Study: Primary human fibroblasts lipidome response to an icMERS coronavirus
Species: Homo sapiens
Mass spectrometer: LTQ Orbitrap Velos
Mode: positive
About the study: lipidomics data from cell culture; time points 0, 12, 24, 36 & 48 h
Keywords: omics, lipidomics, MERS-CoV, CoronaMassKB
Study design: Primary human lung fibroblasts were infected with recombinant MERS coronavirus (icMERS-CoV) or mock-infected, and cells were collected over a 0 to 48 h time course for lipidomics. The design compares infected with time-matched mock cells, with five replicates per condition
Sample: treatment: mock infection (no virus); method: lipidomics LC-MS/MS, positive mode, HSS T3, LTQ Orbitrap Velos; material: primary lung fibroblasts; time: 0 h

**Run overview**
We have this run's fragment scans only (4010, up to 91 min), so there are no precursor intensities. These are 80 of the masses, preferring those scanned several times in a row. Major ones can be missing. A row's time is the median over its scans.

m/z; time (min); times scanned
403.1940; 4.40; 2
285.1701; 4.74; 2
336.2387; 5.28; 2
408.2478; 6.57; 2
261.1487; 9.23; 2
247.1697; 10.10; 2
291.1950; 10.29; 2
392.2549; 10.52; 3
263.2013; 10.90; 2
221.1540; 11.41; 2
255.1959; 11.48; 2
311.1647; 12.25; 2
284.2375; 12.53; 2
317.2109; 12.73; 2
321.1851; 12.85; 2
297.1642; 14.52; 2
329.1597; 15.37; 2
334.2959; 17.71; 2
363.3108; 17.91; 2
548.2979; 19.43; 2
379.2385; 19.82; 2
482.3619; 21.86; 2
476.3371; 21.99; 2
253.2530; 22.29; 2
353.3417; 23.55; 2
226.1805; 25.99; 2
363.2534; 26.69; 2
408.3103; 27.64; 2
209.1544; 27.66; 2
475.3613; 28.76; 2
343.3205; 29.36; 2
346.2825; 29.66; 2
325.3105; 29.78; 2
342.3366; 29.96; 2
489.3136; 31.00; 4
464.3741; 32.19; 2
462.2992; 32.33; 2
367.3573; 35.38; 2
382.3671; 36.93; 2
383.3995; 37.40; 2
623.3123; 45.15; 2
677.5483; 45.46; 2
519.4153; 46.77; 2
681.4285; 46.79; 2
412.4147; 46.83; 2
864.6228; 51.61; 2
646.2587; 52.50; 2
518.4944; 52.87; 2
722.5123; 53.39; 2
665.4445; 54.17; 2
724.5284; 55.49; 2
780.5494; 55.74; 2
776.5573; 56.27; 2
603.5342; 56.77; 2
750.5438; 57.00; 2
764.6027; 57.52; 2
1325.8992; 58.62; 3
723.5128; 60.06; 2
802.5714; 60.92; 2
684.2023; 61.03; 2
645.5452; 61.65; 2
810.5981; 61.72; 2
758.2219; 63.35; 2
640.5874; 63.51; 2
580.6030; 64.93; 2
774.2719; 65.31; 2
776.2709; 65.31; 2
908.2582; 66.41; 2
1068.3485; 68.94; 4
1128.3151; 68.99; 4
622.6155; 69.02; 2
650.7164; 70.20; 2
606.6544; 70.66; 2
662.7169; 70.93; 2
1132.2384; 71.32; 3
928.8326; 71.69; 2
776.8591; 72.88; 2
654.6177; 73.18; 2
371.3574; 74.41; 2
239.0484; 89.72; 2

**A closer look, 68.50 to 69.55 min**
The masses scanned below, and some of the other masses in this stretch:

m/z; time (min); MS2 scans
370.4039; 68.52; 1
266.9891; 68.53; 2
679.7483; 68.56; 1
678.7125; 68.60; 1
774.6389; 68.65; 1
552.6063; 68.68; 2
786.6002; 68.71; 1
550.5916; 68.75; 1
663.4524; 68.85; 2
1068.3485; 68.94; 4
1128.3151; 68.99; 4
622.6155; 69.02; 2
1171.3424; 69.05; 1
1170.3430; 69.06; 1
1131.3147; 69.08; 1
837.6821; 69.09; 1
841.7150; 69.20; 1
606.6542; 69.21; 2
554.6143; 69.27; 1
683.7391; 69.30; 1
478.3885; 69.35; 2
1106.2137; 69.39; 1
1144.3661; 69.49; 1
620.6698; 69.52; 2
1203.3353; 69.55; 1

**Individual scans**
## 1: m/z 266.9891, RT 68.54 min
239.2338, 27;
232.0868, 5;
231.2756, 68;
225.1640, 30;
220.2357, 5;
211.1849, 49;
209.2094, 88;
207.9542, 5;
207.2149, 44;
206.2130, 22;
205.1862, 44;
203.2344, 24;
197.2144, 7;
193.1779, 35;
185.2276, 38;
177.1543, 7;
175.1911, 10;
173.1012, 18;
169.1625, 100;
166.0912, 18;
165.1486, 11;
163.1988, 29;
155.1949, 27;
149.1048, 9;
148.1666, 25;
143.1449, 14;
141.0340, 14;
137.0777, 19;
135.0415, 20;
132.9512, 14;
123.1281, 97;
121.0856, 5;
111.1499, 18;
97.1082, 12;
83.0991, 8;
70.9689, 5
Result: Likely inorganic or metal-containing ion. This scan alone may not settle the call. Confidence 0.78.

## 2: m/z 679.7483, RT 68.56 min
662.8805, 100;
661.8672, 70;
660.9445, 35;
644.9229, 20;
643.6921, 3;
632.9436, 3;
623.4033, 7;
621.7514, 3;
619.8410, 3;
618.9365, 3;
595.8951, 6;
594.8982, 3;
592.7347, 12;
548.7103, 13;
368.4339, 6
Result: Likely inorganic or metal-containing ion. Confidence 0.65.

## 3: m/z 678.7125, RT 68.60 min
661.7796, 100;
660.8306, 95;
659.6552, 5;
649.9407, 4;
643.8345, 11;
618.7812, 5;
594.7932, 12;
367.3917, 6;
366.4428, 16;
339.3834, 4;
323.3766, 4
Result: Likely inorganic or metal-containing ion. This scan alone may not settle the call. Confidence 0.77.

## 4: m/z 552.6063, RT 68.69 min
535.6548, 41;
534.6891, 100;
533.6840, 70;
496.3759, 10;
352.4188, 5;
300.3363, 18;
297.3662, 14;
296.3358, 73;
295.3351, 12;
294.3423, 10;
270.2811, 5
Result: Likely inorganic or metal-containing ion. Confidence 0.80.

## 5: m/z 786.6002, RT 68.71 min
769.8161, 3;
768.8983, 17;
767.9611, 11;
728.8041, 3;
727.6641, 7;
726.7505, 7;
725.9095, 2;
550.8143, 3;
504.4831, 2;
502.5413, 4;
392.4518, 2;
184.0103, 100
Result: Best ion formula, uncertain: C44H85NO8P+.

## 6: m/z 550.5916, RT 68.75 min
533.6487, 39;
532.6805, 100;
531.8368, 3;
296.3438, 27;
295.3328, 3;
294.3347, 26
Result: Likely inorganic or metal-containing ion. Confidence 0.80.

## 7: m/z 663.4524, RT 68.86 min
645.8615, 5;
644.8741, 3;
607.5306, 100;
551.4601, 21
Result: Composition C42H64O4P+; not identified further. This scan alone may not settle the call. Much of the strong signal is not assigned to this ion.

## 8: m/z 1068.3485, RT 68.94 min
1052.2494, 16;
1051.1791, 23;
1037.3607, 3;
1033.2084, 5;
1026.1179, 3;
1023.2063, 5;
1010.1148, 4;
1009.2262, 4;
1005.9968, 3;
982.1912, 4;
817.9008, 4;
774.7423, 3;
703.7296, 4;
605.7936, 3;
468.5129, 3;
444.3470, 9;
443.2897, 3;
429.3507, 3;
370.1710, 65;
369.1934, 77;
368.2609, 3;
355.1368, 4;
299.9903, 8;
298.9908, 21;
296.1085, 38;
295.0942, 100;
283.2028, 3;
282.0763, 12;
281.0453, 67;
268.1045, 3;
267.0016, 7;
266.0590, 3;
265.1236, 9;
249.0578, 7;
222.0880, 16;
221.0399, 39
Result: Likely siloxane background ion. This scan alone may not settle the call. Confidence 0.93.

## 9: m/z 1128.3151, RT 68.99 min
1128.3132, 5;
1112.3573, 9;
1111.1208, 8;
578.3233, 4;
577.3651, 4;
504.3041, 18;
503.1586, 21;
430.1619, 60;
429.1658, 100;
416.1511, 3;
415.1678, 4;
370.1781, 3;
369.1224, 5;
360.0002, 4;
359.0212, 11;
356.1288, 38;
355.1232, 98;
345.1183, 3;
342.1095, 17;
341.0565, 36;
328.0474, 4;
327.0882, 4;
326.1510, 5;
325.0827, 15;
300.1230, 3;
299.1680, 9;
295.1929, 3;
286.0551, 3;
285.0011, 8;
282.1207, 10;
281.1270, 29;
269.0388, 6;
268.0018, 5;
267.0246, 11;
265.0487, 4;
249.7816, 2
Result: Likely siloxane background ion. This scan alone may not settle the call. Confidence 0.93.

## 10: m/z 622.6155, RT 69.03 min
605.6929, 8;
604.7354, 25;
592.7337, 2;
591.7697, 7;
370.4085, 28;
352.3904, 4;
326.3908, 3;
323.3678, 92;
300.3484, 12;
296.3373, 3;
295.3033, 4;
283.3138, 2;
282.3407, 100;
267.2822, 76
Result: Best ion formula, uncertain: C40H80NO3+. This scan alone may not settle the call.

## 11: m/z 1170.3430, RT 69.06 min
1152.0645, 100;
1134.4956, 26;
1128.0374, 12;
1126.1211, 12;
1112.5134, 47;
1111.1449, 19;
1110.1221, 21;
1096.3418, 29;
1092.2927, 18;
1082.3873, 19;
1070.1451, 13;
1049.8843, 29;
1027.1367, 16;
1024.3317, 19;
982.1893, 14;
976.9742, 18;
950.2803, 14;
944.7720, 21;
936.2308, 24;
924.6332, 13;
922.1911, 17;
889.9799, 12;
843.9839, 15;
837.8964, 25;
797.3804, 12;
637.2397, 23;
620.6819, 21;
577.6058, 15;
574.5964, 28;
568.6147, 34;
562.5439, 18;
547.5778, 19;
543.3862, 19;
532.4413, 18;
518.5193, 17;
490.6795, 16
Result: Losses from the precursor: C2H2O3 to 1096.3418, C6H6 to 1092.2927. No formula scored well. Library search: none.

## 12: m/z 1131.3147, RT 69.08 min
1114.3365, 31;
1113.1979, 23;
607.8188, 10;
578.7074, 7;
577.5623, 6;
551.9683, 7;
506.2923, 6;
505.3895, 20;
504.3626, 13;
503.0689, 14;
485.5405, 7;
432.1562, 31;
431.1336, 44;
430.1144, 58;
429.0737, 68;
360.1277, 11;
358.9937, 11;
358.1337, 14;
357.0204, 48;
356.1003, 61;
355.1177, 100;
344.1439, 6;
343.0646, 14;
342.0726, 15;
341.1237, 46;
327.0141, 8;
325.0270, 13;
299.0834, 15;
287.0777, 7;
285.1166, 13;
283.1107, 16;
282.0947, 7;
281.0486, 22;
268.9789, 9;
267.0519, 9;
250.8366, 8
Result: Likely siloxane background ion. This scan alone may not settle the call. Confidence 0.93.

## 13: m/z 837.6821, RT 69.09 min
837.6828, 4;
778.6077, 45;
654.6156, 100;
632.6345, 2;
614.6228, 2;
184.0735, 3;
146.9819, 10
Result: Probably SM 42:1;O2, C47H95N2O6P, as [M+Na]+. Confidence 0.83.
Peak formulas, by exact mass:
146.9819: C2H5NaO4P+
778.6077: C44H86NNaO6P+ loss of C3H9N
837.6828: precursor

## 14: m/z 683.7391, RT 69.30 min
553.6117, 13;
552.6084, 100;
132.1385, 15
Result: Likely inorganic or metal-containing ion. Confidence 0.80.

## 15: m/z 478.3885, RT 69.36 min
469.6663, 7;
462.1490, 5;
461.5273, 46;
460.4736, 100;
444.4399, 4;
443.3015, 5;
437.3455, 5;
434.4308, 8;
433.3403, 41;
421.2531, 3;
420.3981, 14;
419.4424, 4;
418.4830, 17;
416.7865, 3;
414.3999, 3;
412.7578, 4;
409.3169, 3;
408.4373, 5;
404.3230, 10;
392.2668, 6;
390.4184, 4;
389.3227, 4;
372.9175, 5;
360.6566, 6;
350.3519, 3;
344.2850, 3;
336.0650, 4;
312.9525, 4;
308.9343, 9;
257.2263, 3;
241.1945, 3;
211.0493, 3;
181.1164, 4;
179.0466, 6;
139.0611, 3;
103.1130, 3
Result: Best ion formula, uncertain: C29H52NO4+. This scan alone may not settle the call. Much of the strong signal is not assigned to this ion.

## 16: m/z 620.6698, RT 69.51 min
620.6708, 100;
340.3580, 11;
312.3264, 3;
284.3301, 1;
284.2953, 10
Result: Best ion formula, uncertain: C42H86NO+. Confidence 0.67.
Peak formulas, by exact mass:
284.2953: C18H38NO+
284.3301: C19H42N+
312.3264: C20H42NO+
340.3580: C22H46NO+
620.6708: precursor

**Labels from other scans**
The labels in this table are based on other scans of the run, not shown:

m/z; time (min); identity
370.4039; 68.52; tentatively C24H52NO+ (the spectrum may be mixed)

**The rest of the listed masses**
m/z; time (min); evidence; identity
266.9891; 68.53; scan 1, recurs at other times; probably an inorganic or metal-containing ion (perhaps background, or a peak's tail)
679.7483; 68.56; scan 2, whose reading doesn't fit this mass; not assigned
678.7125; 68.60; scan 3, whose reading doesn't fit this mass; not assigned
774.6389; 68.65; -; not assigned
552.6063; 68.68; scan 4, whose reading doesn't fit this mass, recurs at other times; not assigned (perhaps background, or a peak's tail)
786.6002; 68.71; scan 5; tentatively C44H85NO8P+
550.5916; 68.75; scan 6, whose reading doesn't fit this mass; not assigned
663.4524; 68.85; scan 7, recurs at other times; probably C42H64O4P+ (the spectrum may be mixed) (perhaps background, or a peak's tail)
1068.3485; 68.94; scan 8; probably a siloxane background ion
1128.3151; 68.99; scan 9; probably a siloxane background ion
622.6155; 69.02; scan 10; tentatively C40H80NO3+
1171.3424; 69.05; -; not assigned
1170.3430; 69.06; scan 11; not assigned
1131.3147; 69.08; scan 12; probably a siloxane background ion
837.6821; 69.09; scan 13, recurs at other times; likely SM 42:1;O2, C47H95N2O6P [M+Na]+ (perhaps background, or a peak's tail)
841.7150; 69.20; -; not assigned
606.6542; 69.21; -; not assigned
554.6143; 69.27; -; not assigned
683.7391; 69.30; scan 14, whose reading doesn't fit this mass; not assigned
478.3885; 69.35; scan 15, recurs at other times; tentatively C29H52NO4+ (the spectrum may be mixed) (perhaps background, or a peak's tail)
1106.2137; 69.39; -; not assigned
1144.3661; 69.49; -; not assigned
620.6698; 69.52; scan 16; tentatively C42H86NO+
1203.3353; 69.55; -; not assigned